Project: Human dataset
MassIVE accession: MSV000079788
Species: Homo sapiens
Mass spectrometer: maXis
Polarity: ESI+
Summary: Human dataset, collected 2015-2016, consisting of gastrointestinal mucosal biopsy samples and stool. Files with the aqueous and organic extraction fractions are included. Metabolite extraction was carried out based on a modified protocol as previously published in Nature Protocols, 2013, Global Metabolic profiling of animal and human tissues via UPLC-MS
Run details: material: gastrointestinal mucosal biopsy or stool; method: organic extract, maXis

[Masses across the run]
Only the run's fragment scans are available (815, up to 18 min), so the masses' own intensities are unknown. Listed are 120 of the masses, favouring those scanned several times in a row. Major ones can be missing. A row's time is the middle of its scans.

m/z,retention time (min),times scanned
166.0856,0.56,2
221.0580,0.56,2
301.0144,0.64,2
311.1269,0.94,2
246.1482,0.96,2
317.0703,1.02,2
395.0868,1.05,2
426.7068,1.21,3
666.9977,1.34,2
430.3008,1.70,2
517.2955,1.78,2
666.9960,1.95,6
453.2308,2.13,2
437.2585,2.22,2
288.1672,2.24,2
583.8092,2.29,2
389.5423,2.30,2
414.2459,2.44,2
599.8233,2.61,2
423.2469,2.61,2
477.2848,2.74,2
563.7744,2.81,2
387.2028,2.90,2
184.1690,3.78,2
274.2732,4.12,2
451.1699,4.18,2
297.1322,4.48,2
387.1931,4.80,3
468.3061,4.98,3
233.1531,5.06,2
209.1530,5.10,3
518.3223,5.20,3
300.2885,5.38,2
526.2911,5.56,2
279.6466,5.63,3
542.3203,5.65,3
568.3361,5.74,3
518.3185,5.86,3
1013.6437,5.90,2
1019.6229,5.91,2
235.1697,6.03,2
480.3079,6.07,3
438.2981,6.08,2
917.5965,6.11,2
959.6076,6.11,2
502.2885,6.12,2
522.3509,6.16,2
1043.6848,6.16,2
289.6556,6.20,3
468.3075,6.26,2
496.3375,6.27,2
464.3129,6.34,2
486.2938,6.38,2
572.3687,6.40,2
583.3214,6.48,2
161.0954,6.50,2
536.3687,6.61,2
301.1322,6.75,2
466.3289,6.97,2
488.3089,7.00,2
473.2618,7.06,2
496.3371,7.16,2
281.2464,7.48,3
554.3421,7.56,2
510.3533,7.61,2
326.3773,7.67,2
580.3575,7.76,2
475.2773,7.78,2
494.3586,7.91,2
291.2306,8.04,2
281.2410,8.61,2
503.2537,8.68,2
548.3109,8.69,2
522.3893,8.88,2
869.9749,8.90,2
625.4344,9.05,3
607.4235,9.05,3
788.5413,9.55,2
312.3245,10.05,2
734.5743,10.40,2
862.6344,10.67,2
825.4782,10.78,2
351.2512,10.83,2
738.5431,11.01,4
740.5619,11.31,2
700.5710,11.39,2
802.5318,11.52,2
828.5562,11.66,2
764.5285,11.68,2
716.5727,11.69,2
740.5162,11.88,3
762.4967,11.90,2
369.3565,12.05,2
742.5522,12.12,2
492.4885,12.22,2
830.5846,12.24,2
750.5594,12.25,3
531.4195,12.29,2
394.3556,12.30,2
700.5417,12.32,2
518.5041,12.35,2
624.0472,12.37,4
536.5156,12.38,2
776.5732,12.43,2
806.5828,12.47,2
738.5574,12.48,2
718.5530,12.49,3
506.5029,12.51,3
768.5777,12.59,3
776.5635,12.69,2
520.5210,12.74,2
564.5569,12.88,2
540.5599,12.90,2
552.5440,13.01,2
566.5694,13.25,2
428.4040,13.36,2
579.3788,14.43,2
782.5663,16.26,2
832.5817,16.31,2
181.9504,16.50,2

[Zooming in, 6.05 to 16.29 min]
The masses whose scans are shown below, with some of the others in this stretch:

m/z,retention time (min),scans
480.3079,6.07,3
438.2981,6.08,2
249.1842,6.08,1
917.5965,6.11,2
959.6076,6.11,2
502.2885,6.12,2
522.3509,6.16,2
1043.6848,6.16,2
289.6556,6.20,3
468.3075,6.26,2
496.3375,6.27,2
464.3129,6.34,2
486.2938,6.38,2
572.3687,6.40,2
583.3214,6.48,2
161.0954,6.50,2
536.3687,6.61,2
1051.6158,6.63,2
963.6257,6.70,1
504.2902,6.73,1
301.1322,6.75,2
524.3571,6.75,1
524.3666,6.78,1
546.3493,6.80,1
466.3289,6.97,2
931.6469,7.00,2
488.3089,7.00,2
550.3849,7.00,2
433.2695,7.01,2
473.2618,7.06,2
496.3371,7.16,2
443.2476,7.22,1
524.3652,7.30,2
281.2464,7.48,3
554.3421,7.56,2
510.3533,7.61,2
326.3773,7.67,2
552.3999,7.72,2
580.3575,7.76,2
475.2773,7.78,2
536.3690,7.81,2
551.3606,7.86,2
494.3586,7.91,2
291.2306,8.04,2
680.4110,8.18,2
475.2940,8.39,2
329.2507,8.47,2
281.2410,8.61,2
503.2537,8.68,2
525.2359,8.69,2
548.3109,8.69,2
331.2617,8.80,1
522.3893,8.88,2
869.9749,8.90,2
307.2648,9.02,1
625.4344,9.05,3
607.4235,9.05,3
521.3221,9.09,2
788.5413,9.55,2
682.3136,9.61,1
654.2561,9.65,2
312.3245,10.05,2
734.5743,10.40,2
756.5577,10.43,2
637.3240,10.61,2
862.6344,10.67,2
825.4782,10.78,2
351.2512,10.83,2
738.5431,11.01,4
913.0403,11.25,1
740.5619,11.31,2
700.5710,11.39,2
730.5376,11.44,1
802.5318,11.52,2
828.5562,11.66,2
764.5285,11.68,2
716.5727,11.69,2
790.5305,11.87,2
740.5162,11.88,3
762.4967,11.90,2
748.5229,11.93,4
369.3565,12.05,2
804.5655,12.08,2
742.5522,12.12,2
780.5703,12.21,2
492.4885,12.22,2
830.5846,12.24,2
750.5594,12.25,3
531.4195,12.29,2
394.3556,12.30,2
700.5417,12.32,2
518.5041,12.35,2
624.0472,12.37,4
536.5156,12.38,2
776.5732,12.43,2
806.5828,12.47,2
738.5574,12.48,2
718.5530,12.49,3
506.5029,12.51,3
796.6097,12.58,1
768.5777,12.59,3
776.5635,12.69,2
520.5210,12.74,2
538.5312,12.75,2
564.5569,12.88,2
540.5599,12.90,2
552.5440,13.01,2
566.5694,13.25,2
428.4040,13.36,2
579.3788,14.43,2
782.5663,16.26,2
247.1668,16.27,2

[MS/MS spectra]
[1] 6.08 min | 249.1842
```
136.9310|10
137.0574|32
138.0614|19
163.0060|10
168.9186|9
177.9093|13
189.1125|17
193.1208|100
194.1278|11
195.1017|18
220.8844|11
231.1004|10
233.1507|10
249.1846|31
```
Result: Ion formula probably C16H25O2+.

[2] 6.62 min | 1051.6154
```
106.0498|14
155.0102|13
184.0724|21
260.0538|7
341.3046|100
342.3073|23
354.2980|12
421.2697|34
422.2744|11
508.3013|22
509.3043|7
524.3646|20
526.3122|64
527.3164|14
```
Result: The ion is C48H97N2O18P2+. (p = 0.95).
Peak assignments: 354.2980 C21H40NO3+; 184.0724 C5H15NO4P+; 155.0102 C3H8O5P+; 106.0498 C3H8NO3+

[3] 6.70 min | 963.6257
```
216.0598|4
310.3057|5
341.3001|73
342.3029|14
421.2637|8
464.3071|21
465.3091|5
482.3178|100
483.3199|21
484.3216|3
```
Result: The ion is C46H97N2O14P2+. (p = 0.95) Class: Glycerophospholipids.

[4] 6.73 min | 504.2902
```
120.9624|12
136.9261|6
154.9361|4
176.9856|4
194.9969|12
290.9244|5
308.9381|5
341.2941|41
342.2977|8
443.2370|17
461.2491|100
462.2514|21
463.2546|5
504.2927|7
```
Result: Formula candidates: C21H47NO10P+ 0.08.

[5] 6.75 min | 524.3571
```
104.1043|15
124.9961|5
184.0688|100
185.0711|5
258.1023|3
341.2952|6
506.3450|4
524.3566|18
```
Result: Ion formula probably C26H53NO7P+. What was isolated is the M+2 isotope of that ion.

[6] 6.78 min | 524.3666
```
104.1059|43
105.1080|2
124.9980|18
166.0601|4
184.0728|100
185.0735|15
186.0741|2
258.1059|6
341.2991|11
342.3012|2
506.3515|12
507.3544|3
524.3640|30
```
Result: Lipid: LPC 18:0 (C26H54NO7P, [M+H]+).
Peak assignments: 524.3640 C26H55NO7P+ (precursor); 184.0728 C5H15NO4P+; 124.9980 C2H6O4P+; 104.1059 C5H14NO+

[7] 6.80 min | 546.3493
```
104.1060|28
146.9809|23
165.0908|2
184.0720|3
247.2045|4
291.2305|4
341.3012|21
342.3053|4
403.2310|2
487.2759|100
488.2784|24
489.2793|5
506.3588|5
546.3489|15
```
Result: Comes out with scan 6, and together they fit one molecule, C26H54NO7P, as [M+H]+ there and [M+Na]+ here. C26H54NO7P, [M+Na]+: LPC 18:0 or an isomer (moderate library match).
Peak assignments: 546.3489 C26H54NNaO7P+ (precursor); 487.2759 C23H45NaO7P+ (C3H9N lost); 341.3012 C21H41O3+; 146.9809 C2H5NaO4P+; 104.1060 C5H14NO+

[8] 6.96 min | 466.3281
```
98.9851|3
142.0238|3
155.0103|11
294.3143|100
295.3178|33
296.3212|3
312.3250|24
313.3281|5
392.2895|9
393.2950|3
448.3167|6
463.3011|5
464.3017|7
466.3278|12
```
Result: The ion is C23H49NO6P+. (p = 1.00).
Peak assignments: 466.3278 C23H49NO6P+ (precursor); 448.3167 C23H47NO5P+ (H2O lost); 392.2895 C20H43NO4P+ (C3H6O2 lost); 312.3250 C20H42NO+; 294.3143 C20H40N+; 155.0103 C3H8O5P+

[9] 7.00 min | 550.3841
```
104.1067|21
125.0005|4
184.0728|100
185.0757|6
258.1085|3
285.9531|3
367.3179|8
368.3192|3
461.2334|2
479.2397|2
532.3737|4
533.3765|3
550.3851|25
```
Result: [M+H]+ of LPC 20:1, C28H56NO7P (rule-based lipid annotation).
Peak assignments: 550.3851 C28H57NO7P+ (precursor); 532.3737 C28H55NO6P+ (H2O lost); 367.3179 C23H43O3+; 184.0728 C5H15NO4P+; 125.0005 C2H6O4P+; 104.1067 C5H14NO+

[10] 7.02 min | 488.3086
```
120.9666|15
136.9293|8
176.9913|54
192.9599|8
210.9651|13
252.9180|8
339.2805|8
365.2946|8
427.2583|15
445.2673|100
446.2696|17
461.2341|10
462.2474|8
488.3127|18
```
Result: Probably LPE O-18:1, C23H48NO6P, as [M+Na]+. (p = 0.73).
Peak assignments: 488.3127 C23H48NNaO6P+ (precursor); 445.2673 C21H43NaO6P+ (C2H5N lost); 427.2583 C21H41NaO5P+ (C2H7NO lost); 176.9913 C3H7NaO5P+; 120.9666 C2H2O4P+

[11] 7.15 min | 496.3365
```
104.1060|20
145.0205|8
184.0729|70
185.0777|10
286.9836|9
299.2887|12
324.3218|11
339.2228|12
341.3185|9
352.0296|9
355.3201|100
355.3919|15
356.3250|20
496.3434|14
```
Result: Ion formula probably C24H51NO7P+. (p = 0.54).
Peak assignments: 496.3434 C24H51NO7P+ (precursor); 355.3201 C22H43O3+; 324.3218 C21H42NO+; 184.0729 C5H15NO4P+; 104.1060 C5H14NO+

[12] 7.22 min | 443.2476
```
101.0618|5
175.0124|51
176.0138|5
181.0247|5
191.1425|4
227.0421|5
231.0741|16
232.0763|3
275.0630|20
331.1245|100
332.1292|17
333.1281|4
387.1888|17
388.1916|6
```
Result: Ion formula probably C21H41NaO6P+. Another ion of the same compound would help confirm this. (p = 0.78).
Peak assignments: 387.1888 C17H33NaO6P+ (C4H8 lost); 331.1245 C13H25NaO6P+; 275.0630 C9H17NaO6P+; 231.0741 C8H17NaO4P+; 227.0421 C8H13NaO4P+; 191.1425 C13H19O+; 175.0124 C4H9NaO4P+

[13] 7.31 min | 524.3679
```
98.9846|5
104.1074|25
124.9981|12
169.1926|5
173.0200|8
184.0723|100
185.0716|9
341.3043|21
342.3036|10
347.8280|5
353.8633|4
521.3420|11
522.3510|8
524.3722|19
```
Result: Lipid: LPC 18:0 (C26H54NO7P, [M+H]+).
Peak assignments: 524.3722 C26H55NO7P+ (precursor); 341.3043 C21H41O3+; 184.0723 C5H15NO4P+; 173.0200 C3H10O6P+; 124.9981 C2H6O4P+; 104.1074 C5H14NO+; 98.9846 H4O4P+

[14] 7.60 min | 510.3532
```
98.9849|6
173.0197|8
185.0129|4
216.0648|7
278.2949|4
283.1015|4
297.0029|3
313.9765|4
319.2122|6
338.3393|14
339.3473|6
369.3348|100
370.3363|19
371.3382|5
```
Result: Level 3: LPE 20:0 | C25H52NO7P | [M+H]+. Branching and the place of the chain on the backbone are not determined.
Peak assignments: 369.3348 C23H45O3+; 338.3393 C22H44NO+; 173.0197 C3H10O6P+; 98.9849 H4O4P+

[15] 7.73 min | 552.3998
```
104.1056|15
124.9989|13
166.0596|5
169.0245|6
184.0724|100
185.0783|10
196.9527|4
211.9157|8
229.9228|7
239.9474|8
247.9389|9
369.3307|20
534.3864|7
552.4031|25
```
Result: Level 3: LPC 20:0 | C28H58NO7P | [M+H]+.
Peak assignments: 552.4031 C28H59NO7P+ (precursor); 534.3864 C28H57NO6P+ (H2O lost); 184.0724 C5H15NO4P+; 169.0245 C4H10O5P+; 124.9989 C2H6O4P+; 104.1056 C5H14NO+

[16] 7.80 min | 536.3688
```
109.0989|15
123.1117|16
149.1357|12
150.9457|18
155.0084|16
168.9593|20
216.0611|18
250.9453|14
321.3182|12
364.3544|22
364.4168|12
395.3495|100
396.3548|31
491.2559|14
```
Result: [M+H]+ of LPE 22:1, C27H54NO7P (rule-based lipid annotation).
Peak assignments: 395.3495 C25H47O3+; 364.3544 C24H46NO+; 216.0611 C5H15NO6P+; 155.0084 C3H8O5P+

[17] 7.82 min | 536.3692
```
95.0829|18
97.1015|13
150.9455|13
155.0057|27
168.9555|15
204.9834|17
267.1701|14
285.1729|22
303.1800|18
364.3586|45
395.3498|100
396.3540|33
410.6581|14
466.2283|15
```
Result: Ion formula probably C27H55NO7P+.

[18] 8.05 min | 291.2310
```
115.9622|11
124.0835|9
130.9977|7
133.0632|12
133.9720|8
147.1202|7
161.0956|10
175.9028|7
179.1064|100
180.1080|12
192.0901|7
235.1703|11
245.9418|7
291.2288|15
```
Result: Ion formula probably C19H31O2+. (p = 0.85).
Peak assignments: 291.2288 C19H31O2+ (precursor); 235.1703 C15H23O2+ (C4H8 lost); 179.1064 C11H15O2+; 161.0956 C11H13O+; 133.0632 C9H9O+

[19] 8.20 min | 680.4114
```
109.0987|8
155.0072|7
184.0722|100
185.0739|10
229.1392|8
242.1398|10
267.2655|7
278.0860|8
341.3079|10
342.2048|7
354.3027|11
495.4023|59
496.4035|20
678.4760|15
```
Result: A weak lead: PS 27:1;O, C33H62NO11P, [M+H]+. (p = 0.61).
Peak assignments: 495.4023 C30H55O5+; 278.0860 C10H16NO8+; 267.2655 C18H35O+; 242.1398 C12H20NO4+; 184.0722 C5H15NO4P+

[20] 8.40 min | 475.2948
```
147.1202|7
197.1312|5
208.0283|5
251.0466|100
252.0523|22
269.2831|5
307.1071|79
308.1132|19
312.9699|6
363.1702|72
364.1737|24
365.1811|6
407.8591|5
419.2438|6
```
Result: Ion C28H44O4P+, likely [M+H]+ of C28H43O4P; structure open. (p = 0.86).
Possible structures for C28H43O4P [M+H]+ (probability): bis(2,4-ditert-butylphenyl) hydrogen phosphate, CC(C)(C)c1ccc(OP(=O)(O)Oc2ccc(C(C)(C)C)cc2C(C)(C)C)c(C(C)(C)C)c1 (0.39); not listed (0.61)
Peak assignments: 363.1702 C20H28O4P+; 307.1071 C16H20O4P+; 269.2831 C18H37O+; 197.1312 C15H17+

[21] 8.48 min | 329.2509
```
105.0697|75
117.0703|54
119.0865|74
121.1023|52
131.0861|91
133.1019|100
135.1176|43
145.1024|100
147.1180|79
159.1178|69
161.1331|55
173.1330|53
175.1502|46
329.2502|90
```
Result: Fragments with one fitting formula: 135.1176 C10H15+, 131.0861 C10H11+, 117.0703 C9H9+, 105.0697 C8H9+.

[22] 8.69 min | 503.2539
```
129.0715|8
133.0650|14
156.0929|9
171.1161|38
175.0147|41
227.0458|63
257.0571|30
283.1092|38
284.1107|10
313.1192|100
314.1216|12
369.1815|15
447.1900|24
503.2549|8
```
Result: Ion formula probably C28H40O6P+. (p = 0.52).
Peak assignments: 503.2549 C28H40O6P+ (precursor); 447.1900 C24H32O6P+ (C4H8 lost); 313.1192 C15H22O5P+; 283.1092 C14H20O4P+; 227.0458 C10H12O4P+; 175.0147 C6H8O4P+; 171.1161 C13H15+; 133.0650 C9H9O+

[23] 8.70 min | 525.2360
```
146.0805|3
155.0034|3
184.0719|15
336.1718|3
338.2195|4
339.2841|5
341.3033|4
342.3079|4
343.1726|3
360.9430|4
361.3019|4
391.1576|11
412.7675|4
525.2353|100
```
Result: Fragments with one fitting formula: 146.0805 C6H12NO3+.

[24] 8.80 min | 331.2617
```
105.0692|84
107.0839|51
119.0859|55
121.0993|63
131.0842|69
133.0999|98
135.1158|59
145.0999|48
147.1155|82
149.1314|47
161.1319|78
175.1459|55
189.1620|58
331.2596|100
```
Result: The ion is C22H35O2+. (p = 1.00).
Peak assignments: 331.2596 C22H35O2+ (precursor); 189.1620 C14H21+; 175.1459 C13H19+; 161.1319 C12H17+; 149.1314 C11H17+; 147.1155 C11H15+; 145.0999 C11H13+; 135.1158 C10H15+; 133.0999 C10H13+; 131.0842 C10H11+; 121.0993 C9H13+; 119.0859 C9H11+; 107.0839 C8H11+; 105.0692 C8H9+

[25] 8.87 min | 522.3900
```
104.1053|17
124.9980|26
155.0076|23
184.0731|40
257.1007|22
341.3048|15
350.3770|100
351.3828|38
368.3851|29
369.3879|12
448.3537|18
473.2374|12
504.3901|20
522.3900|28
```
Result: Ion formula probably C27H57NO6P+. (p = 0.80).
Peak assignments: 522.3900 C27H57NO6P+ (precursor); 448.3537 C24H51NO4P+ (C3H6O2 lost); 368.3851 C24H50NO+; 350.3770 C24H48N+; 341.3048 C21H41O3+; 184.0731 C5H15NO4P+; 124.9980 C2H6O4P+; 104.1053 C5H14NO+

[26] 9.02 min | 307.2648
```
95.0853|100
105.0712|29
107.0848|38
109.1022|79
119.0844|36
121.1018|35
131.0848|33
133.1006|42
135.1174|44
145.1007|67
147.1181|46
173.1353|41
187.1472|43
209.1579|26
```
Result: The ion is C20H35O2+. This scan alone may not settle the call. (p = 0.96).
Peak assignments: 145.1007 C11H13+; 135.1174 C10H15+; 133.1006 C10H13+; 131.0848 C10H11+; 121.1018 C9H13+; 119.0844 C9H11+; 109.1022 C8H13+; 107.0848 C8H11+; 95.0853 C7H11+

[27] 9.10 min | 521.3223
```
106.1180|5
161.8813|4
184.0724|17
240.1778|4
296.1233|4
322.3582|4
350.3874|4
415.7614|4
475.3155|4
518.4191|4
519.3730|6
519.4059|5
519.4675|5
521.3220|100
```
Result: Neutral losses: CH2O2 to 475.3155.

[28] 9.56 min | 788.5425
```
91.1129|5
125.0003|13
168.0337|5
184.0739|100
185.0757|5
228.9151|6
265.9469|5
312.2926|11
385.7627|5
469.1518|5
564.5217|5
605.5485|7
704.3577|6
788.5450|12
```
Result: Ion formula probably C42H79NO10P+. (p = 0.86). Class: Glycerophospholipids.
Peak assignments: 788.5450 C42H79NO10P+ (precursor); 605.5485 C39H73O4+; 125.0003 C2H6O4P+

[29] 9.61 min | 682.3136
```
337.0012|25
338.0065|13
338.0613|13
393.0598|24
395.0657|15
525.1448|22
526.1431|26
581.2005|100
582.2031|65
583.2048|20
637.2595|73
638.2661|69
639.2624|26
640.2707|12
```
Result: Neutral losses: C3H6 to 640.2707, C2H7N to 637.2595.

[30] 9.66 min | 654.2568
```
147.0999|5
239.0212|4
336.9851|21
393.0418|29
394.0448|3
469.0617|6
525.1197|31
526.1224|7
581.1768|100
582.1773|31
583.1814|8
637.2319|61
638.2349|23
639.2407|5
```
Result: Neutral losses: NH3 to 637.2319.

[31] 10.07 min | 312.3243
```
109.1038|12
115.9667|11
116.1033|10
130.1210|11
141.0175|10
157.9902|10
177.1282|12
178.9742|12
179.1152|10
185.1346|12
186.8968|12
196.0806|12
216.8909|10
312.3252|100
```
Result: Ion formula probably C20H42NO+. This scan alone may not settle the call.

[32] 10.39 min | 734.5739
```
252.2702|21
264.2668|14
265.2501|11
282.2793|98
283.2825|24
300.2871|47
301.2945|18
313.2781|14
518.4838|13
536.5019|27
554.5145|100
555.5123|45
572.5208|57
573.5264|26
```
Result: Ion C40H80NO10+, likely [M+H]+ of C40H79NO10; structure open. (p = 0.91).
Peak assignments: 572.5208 C34H70NO5+; 555.5123 C38H67O2+; 554.5145 C34H68NO4+; 536.5019 C34H66NO3+; 300.2871 C18H38NO2+; 282.2793 C18H36NO+; 265.2501 C18H33O+; 264.2668 C18H34N+

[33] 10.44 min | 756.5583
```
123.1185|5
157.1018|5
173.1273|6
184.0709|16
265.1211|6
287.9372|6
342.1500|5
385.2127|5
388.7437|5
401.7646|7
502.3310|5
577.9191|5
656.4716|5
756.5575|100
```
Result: Comes out with scan 32, and together they fit one molecule, C40H79NO10, as [M+H]+ there and [M+Na]+ here. Without that clue: Ion formula probably C42H79NO8P+. This scan alone may not settle the call.

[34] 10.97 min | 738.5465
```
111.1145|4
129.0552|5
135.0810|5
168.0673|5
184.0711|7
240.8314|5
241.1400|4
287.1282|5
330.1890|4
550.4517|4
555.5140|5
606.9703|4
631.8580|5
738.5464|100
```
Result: Ion formula probably C42H77NO7P+. This scan alone may not settle the call.

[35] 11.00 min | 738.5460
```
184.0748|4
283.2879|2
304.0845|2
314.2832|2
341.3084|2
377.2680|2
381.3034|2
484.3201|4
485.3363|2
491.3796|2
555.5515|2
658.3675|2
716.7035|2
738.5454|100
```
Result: Ion formula probably C42H77NO7P+. This scan alone may not settle the call.

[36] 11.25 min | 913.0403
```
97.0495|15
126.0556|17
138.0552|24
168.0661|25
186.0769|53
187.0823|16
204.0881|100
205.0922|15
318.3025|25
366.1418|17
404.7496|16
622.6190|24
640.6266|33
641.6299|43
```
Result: Fragments with one fitting formula: 126.0556 C6H8NO2+, 97.0495 C3H5N4+.

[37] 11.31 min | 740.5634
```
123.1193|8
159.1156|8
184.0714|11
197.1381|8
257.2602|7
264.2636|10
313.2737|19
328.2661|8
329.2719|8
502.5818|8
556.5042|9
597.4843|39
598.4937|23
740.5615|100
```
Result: Ion formula probably C42H79NO7P+. This scan alone may not settle the call.

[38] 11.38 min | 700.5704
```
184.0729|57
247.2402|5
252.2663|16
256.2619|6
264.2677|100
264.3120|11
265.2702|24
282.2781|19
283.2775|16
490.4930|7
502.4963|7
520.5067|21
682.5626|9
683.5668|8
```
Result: Fragments are those of a hexosylceramide. Mass fits HexCer 18:1;O2/16:0, C40H77NO8, as [M+H]+.
Peak assignments: 682.5626 C40H76NO7+ (H2O lost); 520.5067 C34H66NO2+; 502.4963 C34H64NO+; 490.4930 C33H64NO+; 282.2781 C18H36NO+; 264.2677 C18H34N+; 256.2619 C16H34NO+; 252.2663 C17H34N+; 247.2402 C18H31+

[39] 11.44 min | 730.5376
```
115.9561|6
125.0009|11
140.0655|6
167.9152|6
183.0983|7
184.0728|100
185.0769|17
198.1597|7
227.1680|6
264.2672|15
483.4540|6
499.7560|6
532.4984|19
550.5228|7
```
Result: phosphatidylcholine; PC 32:2; C40H76NO8P; [M+H]+.
Peak assignments: 483.4540 C34H59O+; 264.2672 C18H34N+; 184.0728 C5H15NO4P+

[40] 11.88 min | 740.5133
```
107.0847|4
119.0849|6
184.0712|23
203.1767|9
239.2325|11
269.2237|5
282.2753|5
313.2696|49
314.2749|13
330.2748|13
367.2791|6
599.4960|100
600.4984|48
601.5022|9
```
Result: The ion is C41H75NO8P+. (p = 1.00). Class: Glycerophospholipids.
Peak assignments: 313.2696 C19H37O3+; 269.2237 C20H29+; 184.0712 C5H15NO4P+; 119.0849 C9H11+; 107.0847 C8H11+

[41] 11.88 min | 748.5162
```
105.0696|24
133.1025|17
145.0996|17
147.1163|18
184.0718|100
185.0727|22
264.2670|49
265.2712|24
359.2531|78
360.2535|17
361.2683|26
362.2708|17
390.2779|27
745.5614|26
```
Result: Ion formula probably C39H75NO10P+. This scan alone may not settle the call. (p = 0.60).
Peak assignments: 264.2670 C18H34N+; 184.0718 C5H15NO4P+; 147.1163 C11H15+; 145.0996 C11H13+; 105.0696 C8H9+

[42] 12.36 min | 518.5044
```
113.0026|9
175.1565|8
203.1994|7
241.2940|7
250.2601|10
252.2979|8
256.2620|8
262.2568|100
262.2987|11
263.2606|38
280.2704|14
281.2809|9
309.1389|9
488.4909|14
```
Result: Neutral losses: CH2O to 488.4909.

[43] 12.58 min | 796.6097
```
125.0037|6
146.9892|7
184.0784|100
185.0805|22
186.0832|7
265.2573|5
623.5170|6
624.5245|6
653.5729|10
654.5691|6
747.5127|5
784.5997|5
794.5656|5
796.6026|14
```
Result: Ion formula probably C46H85NO7P+. What was isolated is the M+2 isotope of that ion.

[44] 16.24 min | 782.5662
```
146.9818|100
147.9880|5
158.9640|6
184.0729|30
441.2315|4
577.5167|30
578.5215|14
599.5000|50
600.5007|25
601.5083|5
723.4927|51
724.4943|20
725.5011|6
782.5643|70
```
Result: Ion C42H82NNaO8P+, likely [M+Na]+ of C42H82NO8P; structure open. (p = 0.94).
Peak assignments: 782.5643 C42H82NNaO8P+ (precursor); 725.5011 C39H75NaO8P+ (C3H7N lost); 723.4927 C39H73NaO8P+ (C3H9N lost); 146.9818 C2H5NaO4P+

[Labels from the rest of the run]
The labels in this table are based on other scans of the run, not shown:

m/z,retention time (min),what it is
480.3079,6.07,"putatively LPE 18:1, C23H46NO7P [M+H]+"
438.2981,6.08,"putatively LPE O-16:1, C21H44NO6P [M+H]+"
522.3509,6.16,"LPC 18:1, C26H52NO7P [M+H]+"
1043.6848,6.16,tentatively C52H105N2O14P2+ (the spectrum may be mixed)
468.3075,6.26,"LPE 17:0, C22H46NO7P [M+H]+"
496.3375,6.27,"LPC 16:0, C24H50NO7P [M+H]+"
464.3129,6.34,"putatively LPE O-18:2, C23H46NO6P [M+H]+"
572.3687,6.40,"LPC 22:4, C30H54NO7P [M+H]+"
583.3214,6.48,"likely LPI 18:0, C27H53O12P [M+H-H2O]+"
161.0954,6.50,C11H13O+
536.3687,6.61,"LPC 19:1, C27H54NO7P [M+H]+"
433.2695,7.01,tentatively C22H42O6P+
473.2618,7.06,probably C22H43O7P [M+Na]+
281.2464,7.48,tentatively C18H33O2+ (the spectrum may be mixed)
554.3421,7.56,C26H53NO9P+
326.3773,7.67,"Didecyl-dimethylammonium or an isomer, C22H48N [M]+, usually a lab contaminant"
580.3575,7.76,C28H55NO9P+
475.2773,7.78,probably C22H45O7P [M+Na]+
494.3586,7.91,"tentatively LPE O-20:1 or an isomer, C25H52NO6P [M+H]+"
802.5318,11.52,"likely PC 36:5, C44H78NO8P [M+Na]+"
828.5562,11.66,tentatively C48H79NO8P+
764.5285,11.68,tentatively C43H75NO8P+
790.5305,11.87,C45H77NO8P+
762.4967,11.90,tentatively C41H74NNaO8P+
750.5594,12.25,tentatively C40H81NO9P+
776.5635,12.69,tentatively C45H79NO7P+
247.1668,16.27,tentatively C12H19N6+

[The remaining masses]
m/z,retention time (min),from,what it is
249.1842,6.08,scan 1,tentatively C16H25O2+
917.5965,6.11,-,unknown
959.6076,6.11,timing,probably [2M+H]+ of the molecule that gives 480.3079 (putatively LPE 18:1)
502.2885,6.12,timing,probably [M+Na]+ of the molecule that gives 480.3079 (putatively LPE 18:1)
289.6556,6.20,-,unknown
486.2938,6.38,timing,probably [M+Na]+ of the molecule that gives 464.3129 (putatively LPE O-18:2)
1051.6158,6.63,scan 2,C48H97N2O18P2+
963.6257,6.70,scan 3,C46H97N2O14P2+
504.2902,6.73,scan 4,unknown
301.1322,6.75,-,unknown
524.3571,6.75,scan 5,perhaps an isotope peak of C26H53NO7P+
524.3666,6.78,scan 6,"LPC 18:0, C26H54NO7P [M+H]+"
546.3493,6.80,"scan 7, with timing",probably [M+Na]+ of the molecule that gives 524.3666 (LPC 18:0)
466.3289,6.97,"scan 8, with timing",probably [M+H]+ of the molecule that gives 488.3089 (likely LPE O-18:1)
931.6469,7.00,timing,probably [2M+H]+ of the molecule that gives 488.3089 (likely LPE O-18:1)
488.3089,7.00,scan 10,"likely LPE O-18:1, C23H48NO6P [M+Na]+"
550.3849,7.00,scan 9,"LPC 20:1, C28H56NO7P [M+H]+"
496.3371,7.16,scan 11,tentatively C24H51NO7P+
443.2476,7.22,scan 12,tentatively C21H41NaO6P+
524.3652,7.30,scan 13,"LPC 18:0, C26H54NO7P [M+H]+"
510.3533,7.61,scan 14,"LPE 20:0, C25H52NO7P [M+H]+"
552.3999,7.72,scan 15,"LPC 20:0, C28H58NO7P [M+H]+"
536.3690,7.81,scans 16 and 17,"LPE 22:1, C27H54NO7P [M+H]+"
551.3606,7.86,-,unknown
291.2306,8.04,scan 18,tentatively C19H31O2+
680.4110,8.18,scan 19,"tentatively PS 27:1;O, C33H62NO11P [M+H]+"
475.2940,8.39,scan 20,probably C28H43O4P [M+H]+
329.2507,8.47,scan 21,unknown
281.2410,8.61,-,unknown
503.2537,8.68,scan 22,tentatively C28H40O6P+
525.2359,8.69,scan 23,unknown
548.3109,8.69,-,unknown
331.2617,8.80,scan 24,C22H35O2+
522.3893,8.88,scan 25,tentatively C27H57NO6P+
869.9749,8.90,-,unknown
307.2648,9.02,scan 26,probably C20H35O2+
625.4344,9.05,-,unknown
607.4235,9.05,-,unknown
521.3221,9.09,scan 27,unknown
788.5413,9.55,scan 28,tentatively C42H79NO10P+
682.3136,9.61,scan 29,unknown
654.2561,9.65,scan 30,unknown
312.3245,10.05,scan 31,tentatively C20H42NO+
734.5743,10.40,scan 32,probably C40H79NO10 [M+H]+
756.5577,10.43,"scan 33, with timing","tentatively C42H79NO8P+, though it may just be [M+Na]+ of the molecule that gives 734.5743 (C40H79NO10)"
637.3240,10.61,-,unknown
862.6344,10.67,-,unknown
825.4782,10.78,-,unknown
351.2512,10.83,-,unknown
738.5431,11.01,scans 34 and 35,tentatively C42H77NO7P+
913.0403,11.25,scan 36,unknown
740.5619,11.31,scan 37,tentatively C42H79NO7P+
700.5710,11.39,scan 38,"HexCer 18:1;O2/16:0, C40H77NO8 [M+H]+"
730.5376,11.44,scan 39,"PC 32:2, C40H76NO8P [M+H]+"
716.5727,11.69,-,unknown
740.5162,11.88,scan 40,C41H75NO8P+
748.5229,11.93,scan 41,tentatively C39H75NO10P+
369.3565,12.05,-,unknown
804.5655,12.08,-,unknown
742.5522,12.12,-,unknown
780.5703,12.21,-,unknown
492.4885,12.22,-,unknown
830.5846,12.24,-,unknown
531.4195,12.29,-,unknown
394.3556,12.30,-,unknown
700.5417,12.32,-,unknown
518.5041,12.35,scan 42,unknown
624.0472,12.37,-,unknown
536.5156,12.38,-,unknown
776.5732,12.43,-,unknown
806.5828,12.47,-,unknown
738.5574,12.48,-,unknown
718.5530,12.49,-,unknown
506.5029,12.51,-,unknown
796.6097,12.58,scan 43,perhaps an isotope peak of C46H85NO7P+
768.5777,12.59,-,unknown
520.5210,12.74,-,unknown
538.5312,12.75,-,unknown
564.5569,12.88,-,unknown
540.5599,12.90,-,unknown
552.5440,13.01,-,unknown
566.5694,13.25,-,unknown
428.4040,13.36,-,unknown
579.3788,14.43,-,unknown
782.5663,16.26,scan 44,probably C42H82NO8P [M+Na]+

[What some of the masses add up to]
- At 6.07 min, 3 masses probably come from one molecule, putatively LPE 18:1 (C23H46NO7P): 480.3079 [M+H]+, 502.2885 [M+Na]+ and 959.6076 [2M+H]+.
- At 6.34 min, 2 masses probably come from one molecule, putatively LPE O-18:2 (C23H46NO6P): 464.3129 [M+H]+ and 486.2938 [M+Na]+.
- At 6.78 min, 2 masses probably come from one molecule, LPC 18:0 (C26H54NO7P): 524.3666 [M+H]+ and 546.3493 [M+Na]+.
- At 7.00 min, 3 masses probably come from one molecule, likely LPE O-18:1 (C23H48NO6P): 488.3089 [M+Na]+, 466.3289 [M+H]+ and 931.6469 [2M+H]+.